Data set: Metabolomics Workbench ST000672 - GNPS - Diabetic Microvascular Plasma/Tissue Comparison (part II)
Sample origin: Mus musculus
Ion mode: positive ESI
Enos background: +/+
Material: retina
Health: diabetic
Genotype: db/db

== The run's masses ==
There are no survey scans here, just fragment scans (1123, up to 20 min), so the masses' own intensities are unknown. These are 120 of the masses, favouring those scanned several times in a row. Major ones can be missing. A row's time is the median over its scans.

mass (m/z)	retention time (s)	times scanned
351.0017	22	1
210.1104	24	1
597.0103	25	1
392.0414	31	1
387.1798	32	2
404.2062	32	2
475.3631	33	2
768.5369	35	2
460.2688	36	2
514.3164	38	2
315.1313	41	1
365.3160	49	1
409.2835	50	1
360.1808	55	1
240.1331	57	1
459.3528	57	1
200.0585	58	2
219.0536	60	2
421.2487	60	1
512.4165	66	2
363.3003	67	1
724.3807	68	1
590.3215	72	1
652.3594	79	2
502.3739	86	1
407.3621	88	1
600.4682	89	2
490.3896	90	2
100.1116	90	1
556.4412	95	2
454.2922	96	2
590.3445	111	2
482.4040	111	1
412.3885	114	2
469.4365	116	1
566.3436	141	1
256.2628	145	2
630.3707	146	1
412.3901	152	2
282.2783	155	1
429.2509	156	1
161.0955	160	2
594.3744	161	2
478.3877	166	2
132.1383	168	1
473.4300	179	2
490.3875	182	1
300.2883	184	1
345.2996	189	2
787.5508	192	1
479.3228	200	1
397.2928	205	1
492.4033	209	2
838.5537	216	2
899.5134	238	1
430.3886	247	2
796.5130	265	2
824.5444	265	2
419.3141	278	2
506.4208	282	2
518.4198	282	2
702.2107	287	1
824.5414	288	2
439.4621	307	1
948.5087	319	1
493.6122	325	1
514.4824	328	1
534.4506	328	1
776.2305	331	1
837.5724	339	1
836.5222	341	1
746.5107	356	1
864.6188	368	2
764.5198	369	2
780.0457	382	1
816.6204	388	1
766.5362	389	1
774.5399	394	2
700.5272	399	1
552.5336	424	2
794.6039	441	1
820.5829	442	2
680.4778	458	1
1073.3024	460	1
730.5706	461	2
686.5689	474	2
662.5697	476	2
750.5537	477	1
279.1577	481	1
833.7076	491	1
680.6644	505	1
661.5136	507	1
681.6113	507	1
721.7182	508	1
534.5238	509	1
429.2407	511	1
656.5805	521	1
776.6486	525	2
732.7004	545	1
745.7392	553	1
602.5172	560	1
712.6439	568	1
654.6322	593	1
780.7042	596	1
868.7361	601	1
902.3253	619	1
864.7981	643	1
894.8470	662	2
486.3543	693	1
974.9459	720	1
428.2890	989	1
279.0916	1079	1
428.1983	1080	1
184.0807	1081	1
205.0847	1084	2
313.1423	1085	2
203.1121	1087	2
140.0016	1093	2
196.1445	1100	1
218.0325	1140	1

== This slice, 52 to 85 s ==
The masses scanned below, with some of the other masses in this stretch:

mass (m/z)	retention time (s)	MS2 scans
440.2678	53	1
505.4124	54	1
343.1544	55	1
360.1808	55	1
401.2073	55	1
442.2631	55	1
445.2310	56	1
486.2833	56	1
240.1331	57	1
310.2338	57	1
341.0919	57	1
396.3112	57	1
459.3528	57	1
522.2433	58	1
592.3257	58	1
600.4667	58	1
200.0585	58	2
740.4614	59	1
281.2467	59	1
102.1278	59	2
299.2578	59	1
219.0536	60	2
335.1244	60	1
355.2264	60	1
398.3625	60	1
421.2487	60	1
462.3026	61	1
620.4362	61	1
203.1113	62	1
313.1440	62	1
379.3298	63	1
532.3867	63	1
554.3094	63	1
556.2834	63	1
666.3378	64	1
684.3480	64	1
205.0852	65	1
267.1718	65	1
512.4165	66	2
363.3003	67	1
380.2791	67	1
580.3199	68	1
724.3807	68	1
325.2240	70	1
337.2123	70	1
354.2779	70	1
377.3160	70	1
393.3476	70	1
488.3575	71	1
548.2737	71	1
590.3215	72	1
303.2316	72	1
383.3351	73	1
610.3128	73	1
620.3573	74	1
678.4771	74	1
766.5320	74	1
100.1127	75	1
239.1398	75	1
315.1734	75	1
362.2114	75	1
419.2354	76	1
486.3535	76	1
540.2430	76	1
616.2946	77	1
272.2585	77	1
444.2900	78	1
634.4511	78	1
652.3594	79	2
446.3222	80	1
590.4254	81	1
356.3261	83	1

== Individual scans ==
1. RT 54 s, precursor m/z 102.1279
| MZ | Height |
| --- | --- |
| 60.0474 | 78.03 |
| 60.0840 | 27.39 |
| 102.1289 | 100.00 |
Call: Best ion formula, uncertain: C6H16N+.

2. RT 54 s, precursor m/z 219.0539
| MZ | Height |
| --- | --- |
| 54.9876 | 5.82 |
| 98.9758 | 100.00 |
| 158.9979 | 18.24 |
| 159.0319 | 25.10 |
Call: Reads as metal adduct ion.

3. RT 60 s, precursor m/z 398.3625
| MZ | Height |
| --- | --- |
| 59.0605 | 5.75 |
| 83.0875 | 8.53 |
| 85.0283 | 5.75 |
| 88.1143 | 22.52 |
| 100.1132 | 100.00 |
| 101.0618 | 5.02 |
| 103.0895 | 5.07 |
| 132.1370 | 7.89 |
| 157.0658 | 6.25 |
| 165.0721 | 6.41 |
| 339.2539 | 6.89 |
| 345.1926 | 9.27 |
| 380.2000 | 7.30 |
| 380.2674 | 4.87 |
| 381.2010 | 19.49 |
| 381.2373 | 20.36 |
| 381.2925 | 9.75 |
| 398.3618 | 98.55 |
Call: Composition C24H48NO3+; not identified further.
Assigned peaks: 398.3618: C24H48NO3+ precursor | 100.1132: C6H14N+ | 85.0283: C4H5O2+

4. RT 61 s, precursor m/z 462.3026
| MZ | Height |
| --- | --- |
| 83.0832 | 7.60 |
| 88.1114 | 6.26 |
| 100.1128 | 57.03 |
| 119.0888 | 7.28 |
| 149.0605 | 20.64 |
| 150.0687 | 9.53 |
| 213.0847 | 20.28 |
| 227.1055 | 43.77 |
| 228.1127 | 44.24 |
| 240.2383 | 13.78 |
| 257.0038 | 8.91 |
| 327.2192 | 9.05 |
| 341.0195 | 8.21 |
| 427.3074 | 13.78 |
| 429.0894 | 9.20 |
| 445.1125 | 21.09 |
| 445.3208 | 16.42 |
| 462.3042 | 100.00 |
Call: Low-mass fragments fit 100.1128 C6H14N+, 88.1114 C5H14N+. Candidate ion formulas, none certain: C27H44NO3S+ 0.16. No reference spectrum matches.

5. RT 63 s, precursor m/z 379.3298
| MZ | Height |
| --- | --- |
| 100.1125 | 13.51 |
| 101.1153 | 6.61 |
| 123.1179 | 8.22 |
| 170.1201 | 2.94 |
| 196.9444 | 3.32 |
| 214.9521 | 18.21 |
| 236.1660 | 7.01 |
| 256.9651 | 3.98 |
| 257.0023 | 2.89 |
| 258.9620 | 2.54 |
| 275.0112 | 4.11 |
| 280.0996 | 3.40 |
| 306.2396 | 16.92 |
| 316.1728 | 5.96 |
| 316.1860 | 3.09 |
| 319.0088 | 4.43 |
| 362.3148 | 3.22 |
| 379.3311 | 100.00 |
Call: Low-mass fragments fit 123.1179 C9H15+, 100.1125 C6H14N+. Formula: undetermined. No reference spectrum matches.

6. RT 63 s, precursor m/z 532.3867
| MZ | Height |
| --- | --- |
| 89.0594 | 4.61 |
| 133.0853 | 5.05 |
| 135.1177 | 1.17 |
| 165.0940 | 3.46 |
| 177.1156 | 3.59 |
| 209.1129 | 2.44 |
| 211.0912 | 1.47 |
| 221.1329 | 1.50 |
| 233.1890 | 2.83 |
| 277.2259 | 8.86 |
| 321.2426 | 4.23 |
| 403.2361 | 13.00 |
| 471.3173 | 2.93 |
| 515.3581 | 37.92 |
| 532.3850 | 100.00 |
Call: Composition C28H54NO8+; not identified further.
Assigned peaks: 532.3850: C28H54NO8+ precursor | 515.3581: C28H51O8+ | 233.1890: C16H25O+

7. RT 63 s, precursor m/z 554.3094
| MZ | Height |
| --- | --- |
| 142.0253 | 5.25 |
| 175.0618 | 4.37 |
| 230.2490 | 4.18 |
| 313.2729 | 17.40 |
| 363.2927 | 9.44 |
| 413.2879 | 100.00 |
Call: Candidate ion formulas, none certain: C32H44NO7+ 0.18. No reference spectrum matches.

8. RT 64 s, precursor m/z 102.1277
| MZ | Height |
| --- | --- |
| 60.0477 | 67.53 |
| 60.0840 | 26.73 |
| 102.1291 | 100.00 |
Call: Best ion formula, uncertain: C6H16N+.

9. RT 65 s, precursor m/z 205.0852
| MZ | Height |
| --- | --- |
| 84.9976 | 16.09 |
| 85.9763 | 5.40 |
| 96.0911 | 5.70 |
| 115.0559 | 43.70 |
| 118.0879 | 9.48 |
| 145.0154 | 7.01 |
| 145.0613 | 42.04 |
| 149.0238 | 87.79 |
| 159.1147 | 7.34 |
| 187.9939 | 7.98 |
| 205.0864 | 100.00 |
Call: Composition C12H13O3+; not identified further.

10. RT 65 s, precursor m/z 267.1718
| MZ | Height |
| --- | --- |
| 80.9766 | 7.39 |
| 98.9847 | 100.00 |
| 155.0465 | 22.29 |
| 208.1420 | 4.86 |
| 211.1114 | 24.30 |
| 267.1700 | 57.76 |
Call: [M+H]+ of C12H27O4P, probably Tributyl phosphate, CCCCOP(=O)(OCCCC)OCCCC. A better scan would help confirm this.
Assigned peaks: 267.1700: C12H28O4P+ precursor | 155.0465: C4H12O4P+ | 98.9847: H4O4P+
Possible structures for C12H27O4P [M+H]+ (probability): Tributyl phosphate, CCCCOP(=O)(OCCCC)OCCCC (0.71) | Triisobutyl phosphate, CC(C)COP(=O)(OCC(C)C)OCC(C)C (0.05) | none of these (0.24)

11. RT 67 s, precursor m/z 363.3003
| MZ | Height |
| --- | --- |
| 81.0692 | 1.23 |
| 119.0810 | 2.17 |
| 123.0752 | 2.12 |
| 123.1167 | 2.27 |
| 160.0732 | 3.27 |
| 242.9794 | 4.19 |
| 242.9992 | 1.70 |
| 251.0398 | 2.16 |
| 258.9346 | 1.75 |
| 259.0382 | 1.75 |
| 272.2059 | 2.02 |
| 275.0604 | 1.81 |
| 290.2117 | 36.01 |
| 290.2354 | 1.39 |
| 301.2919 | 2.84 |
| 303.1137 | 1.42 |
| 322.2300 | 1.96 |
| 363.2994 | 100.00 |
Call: C22H39N2O2+; most likely C22H38N2O2 as [M+H]+. No structure assigned. A better scan would help confirm this.
Assigned peaks: 363.2994: C22H39N2O2+ precursor | 290.2117: C18H28NO2+ | 123.1167: C9H15+ | 119.0810: C4H11N2O2+
Possible structures for C22H38N2O2 [M+H]+ (probability): CCOC(=O)C(CCN(CC)CC)(CCN(CC)CC)c1ccccc1 (0.11) | none of these (0.89)

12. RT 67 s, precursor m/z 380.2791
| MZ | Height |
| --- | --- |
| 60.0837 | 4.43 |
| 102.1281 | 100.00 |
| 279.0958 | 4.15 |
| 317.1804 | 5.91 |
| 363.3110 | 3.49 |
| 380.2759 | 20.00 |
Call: Low-mass fragments fit 102.1281 C6H16N+. Candidate ion formulas, none certain: C22H38NO4+ 0.40. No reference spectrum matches.

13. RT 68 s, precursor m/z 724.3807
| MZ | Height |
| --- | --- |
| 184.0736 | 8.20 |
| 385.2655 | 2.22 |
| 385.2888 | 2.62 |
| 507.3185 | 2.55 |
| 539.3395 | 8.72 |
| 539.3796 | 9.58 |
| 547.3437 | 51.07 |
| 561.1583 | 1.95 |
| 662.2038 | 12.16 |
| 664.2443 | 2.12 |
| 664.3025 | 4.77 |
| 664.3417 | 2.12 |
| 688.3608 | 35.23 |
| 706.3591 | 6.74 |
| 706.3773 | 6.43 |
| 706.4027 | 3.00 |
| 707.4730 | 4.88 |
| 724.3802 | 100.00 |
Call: Precursor loses 2 H2O to 688.3608. Candidate ion formulas, none certain: C44H54NO8+ 0.10. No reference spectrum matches.

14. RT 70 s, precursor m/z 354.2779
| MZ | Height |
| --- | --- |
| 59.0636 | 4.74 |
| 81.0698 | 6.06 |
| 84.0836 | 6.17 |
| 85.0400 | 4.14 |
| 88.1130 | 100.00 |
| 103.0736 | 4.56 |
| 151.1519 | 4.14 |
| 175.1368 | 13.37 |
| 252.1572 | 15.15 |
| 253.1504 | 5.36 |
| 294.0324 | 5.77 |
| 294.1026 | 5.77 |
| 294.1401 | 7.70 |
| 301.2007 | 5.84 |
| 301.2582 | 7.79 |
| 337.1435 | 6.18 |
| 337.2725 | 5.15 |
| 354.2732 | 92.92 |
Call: Low-mass fragments fit 88.1130 C5H14N+, 81.0698 C6H9+. Candidate ion formulas, none certain: C24H36NO+ 0.37. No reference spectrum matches.

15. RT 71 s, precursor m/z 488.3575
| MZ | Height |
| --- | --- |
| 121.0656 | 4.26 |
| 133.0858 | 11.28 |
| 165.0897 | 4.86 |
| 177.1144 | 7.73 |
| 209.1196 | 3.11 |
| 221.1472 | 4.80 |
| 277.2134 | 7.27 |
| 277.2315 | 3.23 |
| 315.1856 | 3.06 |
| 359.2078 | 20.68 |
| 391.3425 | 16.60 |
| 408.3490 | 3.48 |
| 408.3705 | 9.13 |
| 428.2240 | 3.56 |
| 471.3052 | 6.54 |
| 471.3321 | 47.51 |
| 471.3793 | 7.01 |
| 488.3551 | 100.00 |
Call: [M+NH4]+ of C26H46O7, probably CC(C)(C)CC(C)(C)c1ccc(OCCOCCOCCOCCOCCOCCO)cc1.
Assigned peaks: 488.3551: C26H50NO7+ precursor | 471.3321: C26H47O7+ | 408.3490: C25H46NO3+ | 391.3425: C22H47O5+ | 359.2078: C18H31O7+ from *c1ccc(OCCOCCOCCOCCOCCOCCO)cc1 | 165.0897: C10H13O2+ | 121.0656: C8H9O+
Possible structures for C26H46O7 [M+NH4]+ (probability): CC(C)(C)CC(C)(C)c1ccc(OCCOCCOCCOCCOCCOCCO)cc1 (0.74) | none of these (0.26)

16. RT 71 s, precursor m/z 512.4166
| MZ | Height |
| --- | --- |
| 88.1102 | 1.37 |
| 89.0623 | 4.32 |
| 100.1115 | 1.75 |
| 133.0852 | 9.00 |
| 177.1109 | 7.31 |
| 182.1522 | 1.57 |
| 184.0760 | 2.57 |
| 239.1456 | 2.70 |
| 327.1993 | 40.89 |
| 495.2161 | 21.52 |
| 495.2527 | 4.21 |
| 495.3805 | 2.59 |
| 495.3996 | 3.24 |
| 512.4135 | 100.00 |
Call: Best ion formula, uncertain: C26H58NO8+. A better scan would help confirm this.
Assigned peaks: 512.4135: C26H58NO8+ precursor | 327.1993: C14H31O8+ | 177.1109: C8H17O4+ | 133.0852: C6H13O3+
Possible structures for C26H54O8 [M+NH4]+ (probability): Dodecylheptaglycol, CCCCCCCCCCCCOCCOCCOCCOCCOCCOCCOCCO (0.24) | none of these (0.76)

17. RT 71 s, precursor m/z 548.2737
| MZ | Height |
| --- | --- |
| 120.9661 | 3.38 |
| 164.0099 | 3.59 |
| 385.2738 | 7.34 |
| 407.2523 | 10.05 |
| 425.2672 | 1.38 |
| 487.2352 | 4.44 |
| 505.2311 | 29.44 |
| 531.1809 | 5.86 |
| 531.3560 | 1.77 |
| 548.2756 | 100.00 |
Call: A weak lead: LPE 22:6, C27H44NO7P, [M+Na]+.
Assigned peaks: 548.2756: C27H44NNaO7P+ precursor | 505.2311: C25H39NaO7P+

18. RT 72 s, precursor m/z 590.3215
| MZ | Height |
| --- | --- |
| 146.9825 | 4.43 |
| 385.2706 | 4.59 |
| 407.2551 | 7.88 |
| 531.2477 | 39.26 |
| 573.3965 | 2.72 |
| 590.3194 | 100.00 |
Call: A weak lead: LPC 22:6, C30H50NO7P, [M+Na]+.
Assigned peaks: 590.3194: C30H50NNaO7P+ precursor | 531.2477: C27H41NaO7P+ | 146.9825: C2H5NaO4P+

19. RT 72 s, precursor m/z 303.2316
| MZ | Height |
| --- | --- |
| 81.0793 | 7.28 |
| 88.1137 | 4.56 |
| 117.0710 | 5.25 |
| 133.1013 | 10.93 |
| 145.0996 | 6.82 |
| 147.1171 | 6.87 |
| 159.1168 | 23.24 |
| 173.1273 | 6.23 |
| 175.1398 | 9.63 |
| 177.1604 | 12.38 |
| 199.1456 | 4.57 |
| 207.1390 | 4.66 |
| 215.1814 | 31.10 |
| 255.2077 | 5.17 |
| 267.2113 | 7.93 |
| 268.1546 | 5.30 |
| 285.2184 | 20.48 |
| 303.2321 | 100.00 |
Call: Composition C20H31O2+; not identified further.

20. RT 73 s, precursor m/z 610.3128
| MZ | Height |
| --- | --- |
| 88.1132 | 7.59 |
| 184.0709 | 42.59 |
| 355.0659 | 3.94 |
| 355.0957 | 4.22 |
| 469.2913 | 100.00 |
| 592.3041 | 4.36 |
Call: Formula only (level 4): C31H40FN7O5, [M+H]+.
Assigned peaks: 592.3041: C31H39FN7O4+ | 184.0709: C7H10N3O3+ | 88.1132: C5H14N+

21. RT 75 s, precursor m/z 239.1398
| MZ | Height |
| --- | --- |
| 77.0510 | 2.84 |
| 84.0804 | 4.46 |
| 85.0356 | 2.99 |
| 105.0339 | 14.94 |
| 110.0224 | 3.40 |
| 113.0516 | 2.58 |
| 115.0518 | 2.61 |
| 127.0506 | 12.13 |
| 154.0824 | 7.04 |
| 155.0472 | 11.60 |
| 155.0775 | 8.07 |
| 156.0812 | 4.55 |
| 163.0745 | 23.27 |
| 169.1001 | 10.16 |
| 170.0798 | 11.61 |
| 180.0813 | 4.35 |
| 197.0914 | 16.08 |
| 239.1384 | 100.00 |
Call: Low-mass fragments fit 84.0804 C5H10N+. Possible markers: 84.0804 (lysine or pipecolate immonium). Candidate ion formulas, none certain: C12H19N2O3+ 0.09. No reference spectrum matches.

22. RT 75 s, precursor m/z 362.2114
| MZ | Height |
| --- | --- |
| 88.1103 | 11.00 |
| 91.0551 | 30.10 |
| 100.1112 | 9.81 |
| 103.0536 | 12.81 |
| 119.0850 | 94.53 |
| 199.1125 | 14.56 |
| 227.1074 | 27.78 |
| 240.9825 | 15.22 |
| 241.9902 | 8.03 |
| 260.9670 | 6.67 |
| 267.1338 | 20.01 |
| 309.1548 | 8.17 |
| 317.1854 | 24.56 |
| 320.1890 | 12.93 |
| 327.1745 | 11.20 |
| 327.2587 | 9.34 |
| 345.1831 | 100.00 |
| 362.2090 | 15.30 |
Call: Precursor loses H2O + NH3 to 327.1745. Candidate ion formulas, none certain: C24H28NO2+ 0.84; C16H32N3O4S+ 0.09. Assuming C24H28NO2+: fragments: 345.1831 C24H25O2+, 327.1745 C24H23O+, 227.1074 C15H15O2+, 199.1125 C14H15O+, 119.0850 C9H11+, 103.0536 C8H7+, 100.1112 C6H14N+, 91.0551 C7H7+. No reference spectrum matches.

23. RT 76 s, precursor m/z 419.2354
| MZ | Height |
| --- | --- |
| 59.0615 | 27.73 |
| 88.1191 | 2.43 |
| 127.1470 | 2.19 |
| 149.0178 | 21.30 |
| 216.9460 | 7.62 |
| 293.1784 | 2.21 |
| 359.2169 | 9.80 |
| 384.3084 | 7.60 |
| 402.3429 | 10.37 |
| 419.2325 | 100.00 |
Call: Precursor loses C2H4O2 to 359.2169. Low-mass fragments fit 127.1470 C9H19+, 59.0615 C2H7N2+. Formula: undetermined. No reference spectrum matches.

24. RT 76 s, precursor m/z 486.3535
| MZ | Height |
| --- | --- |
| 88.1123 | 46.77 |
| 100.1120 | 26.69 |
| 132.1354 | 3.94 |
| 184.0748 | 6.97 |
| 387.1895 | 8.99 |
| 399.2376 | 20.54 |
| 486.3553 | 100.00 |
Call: Low-mass fragments fit 100.1120 C6H14N+, 88.1123 C5H14N+. Formula: undetermined. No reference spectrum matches.

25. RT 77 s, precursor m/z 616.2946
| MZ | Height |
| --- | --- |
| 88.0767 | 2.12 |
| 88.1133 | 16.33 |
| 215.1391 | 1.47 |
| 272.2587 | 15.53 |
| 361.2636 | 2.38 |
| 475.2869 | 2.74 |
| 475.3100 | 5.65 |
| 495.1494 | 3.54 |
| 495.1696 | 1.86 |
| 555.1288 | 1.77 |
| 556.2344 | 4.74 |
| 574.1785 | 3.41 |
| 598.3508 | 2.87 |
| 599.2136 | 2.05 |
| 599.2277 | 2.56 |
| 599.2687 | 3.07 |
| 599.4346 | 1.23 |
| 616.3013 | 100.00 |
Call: Precursor loses NH3 to 599.2687. Low-mass fragments fit 88.0767 C4H10NO+. Formula: undetermined. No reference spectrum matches.

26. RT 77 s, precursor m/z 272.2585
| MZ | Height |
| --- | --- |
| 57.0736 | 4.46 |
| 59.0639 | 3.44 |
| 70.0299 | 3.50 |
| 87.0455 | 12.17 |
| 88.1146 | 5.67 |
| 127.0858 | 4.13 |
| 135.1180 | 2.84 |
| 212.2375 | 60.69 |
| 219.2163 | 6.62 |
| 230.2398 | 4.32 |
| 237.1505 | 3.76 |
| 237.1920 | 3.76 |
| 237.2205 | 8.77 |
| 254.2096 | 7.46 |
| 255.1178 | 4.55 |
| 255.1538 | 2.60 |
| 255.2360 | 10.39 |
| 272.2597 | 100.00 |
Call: C16H34NO2+; most likely C16H33NO2 as [M+H]+. No structure assigned.
Assigned peaks: 272.2597: C16H34NO2+ precursor | 237.2205: C16H29O+ | 212.2375: C14H30N+ | 135.1180: C10H15+ | 70.0299: C3H4NO+

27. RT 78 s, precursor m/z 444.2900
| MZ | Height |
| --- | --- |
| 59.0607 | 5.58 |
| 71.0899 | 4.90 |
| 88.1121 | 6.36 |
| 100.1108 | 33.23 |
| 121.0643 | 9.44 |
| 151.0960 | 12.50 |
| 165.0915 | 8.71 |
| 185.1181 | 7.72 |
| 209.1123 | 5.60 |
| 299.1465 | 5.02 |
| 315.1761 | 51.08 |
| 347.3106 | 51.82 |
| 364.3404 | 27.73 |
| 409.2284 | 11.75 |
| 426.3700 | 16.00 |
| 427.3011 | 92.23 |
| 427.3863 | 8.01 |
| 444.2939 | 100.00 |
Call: Low-mass fragments fit 100.1108 C6H14N+, 88.1121 C5H14N+, 59.0607 C2H7N2+. Formula: undetermined. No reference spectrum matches.

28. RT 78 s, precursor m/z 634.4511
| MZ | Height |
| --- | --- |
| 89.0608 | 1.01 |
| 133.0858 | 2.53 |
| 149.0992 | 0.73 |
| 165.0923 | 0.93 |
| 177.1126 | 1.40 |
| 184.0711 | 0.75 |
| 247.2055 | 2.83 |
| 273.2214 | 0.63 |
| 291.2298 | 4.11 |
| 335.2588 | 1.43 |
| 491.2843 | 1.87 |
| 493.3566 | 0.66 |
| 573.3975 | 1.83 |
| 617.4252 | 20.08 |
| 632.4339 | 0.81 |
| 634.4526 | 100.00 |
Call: Tentatively Nonoxynol-9, CCCCCCCCCc1ccc(OCCOCCOCCOCCOCCOCCOCCOCCOCCO)cc1 (C33H60O10, [M+NH4]+). Likely class: Phenol ethers.
Assigned peaks: 634.4526: C33H64NO10+ precursor | 617.4252: C33H61O10+ | 573.3975: C31H57O9+ | 491.2843: C24H43O10+ | 335.2588: C21H35O3+ | 291.2298: C19H31O2+ | 247.2055: C17H27O+ | 177.1126: C8H17O4+ | 133.0858: C6H13O3+ | 89.0608: C4H9O2+
Possible structures for C33H60O10 [M+NH4]+ (probability): Nonoxynol-9, CCCCCCCCCc1ccc(OCCOCCOCCOCCOCCOCCOCCOCCOCCO)cc1 (0.64) | CCC(C)CCC(CC)c1ccc(OCCOCCOCCOCCOCCOCCOCCOCCOCCO)cc1 (0.07) | CCC(C)CC(C)(CC)c1ccc(OCCOCCOCCOCCOCCOCCOCCOCCOCCO)cc1 (0.06) | CCCCCCC(C)(C)c1ccc(OCCOCCOCCOCCOCCOCCOCCOCCOCCO)cc1 (0.04) | none of these (0.19)

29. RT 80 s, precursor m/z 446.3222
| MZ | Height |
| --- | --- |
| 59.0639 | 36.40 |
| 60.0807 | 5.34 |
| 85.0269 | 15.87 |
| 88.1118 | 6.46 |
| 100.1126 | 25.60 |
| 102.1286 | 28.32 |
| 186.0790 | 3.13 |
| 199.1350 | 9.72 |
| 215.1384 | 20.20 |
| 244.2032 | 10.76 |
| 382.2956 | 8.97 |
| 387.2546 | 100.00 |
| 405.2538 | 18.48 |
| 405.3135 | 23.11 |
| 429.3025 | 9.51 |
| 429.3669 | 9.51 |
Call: Low-mass fragments fit 102.1286 C6H16N+, 100.1126 C6H14N+, 88.1118 C5H14N+, 60.0807 C3H10N+. Formula: undetermined. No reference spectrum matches.

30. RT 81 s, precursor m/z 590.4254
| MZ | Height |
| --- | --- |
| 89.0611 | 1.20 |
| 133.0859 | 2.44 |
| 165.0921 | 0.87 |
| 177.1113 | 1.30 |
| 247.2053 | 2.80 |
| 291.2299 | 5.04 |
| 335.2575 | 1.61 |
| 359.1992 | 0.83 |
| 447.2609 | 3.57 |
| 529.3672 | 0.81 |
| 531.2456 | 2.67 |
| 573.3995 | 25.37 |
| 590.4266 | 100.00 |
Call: C31H60NO9+; most likely C31H56O9 as [M+NH4]+. No structure assigned.
Assigned peaks: 590.4266: C31H60NO9+ precursor | 573.3995: C31H57O9+ | 447.2609: C22H39O9+ | 291.2299: C19H31O2+ | 247.2053: C17H27O+
Possible structures for C31H56O9 [M+NH4]+ (probability): CCCCCCCCCc1ccc(OCCOCCOCCOCCOCCOCCOCCOCCO)cc1 (0.43) | CCCCCCC(C)(C)c1ccc(OCCOCCOCCOCCOCCOCCOCCOCCO)cc1 (0.11) | CCCCC(CCCC)c1ccc(OCCOCCOCCOCCOCCOCCOCCOCCO)cc1 (0.04) | CCC(C)CCC(CC)c1ccc(OCCOCCOCCOCCOCCOCCOCCOCCO)cc1 (0.04) | none of these (0.38)

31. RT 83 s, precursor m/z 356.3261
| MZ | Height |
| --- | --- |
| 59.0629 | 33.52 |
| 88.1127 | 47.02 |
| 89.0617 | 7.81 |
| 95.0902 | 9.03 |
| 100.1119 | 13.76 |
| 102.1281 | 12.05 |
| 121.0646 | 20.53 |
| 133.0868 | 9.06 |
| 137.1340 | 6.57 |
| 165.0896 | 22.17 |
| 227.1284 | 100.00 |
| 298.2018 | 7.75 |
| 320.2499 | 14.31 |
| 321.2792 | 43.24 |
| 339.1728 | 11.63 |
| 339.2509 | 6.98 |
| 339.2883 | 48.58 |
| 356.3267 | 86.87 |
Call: Low-mass fragments fit 102.1281 C6H16N+, 100.1119 C6H14N+, 88.1127 C5H14N+. Formula: undetermined. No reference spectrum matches.

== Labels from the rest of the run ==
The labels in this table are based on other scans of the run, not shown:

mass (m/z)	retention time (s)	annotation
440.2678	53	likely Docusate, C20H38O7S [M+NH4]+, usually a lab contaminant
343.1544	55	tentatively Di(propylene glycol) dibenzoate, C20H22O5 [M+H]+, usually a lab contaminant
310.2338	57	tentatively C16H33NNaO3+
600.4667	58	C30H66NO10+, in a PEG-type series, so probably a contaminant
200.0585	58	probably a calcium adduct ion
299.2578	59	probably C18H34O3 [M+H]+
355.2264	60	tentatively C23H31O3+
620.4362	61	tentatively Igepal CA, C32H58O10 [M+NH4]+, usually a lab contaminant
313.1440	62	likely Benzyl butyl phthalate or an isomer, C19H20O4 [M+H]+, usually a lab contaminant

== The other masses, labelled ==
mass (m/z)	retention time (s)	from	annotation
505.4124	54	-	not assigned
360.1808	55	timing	probably [M+NH4]+ of the molecule that gives 343.1544 (tentatively Di(propylene glycol) dibenzoate), usually a lab contaminant
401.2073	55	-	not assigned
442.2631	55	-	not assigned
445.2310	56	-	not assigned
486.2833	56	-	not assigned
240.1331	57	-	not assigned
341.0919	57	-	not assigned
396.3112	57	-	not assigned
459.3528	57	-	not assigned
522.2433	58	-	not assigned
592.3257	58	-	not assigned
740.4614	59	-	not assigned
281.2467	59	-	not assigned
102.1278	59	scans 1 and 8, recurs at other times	tentatively C6H16N+ (perhaps background, or a peak's tail)
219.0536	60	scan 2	probably a metal adduct ion
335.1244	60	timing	probably [M+Na]+ of the molecule that gives 313.1440 (likely Benzyl butyl phthalate or an isomer), usually a lab contaminant
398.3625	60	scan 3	C24H48NO3+
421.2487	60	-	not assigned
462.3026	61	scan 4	not assigned
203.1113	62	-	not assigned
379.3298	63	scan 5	not assigned
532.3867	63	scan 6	C28H54NO8+
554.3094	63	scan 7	not assigned
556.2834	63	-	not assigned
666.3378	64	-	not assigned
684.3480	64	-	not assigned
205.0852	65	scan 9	probably C12H13O3+
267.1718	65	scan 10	likely Tributyl phosphate, C12H27O4P [M+H]+, usually a lab contaminant
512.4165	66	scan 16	tentatively C26H58NO8+, in a PEG-type series, so probably a contaminant
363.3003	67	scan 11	probably C22H38N2O2 [M+H]+
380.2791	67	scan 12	not assigned
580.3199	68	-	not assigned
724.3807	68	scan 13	not assigned
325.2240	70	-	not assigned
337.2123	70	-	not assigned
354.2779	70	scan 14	not assigned
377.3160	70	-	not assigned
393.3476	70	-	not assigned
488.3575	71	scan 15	likely CC(C)(C)CC(C)(C)c1ccc(OCCOCCOCCOCCOCCOCCO)cc1, C26H46O7 [M+NH4]+, usually a lab contaminant
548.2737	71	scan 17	tentatively LPE 22:6, C27H44NO7P [M+Na]+
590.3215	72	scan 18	tentatively LPC 22:6, C30H50NO7P [M+Na]+
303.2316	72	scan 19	probably C20H31O2+
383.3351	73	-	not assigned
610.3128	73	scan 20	probably C31H40FN7O5 [M+H]+
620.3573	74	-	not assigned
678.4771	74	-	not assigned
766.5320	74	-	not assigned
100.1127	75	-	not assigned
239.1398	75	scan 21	not assigned
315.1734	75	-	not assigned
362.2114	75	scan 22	not assigned
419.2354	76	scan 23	not assigned
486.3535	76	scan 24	not assigned
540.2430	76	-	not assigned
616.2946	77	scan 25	not assigned
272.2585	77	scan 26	probably C16H33NO2 [M+H]+
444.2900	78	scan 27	not assigned
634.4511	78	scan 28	tentatively Nonoxynol-9, C33H60O10 [M+NH4]+, usually a lab contaminant
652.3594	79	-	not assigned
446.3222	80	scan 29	not assigned
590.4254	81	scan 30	probably C31H56O9 [M+NH4]+
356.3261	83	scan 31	not assigned

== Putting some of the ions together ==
- At 55 s, 2 masses probably come from one molecule, tentatively Di(propylene glycol) dibenzoate (C20H22O5), usually a lab contaminant: 343.1544 [M+H]+ and 360.1808 [M+NH4]+.
- At 62 s, 2 masses probably come from one molecule, likely Benzyl butyl phthalate or an isomer (C19H20O4), usually a lab contaminant: 313.1440 [M+H]+ and 335.1244 [M+Na]+.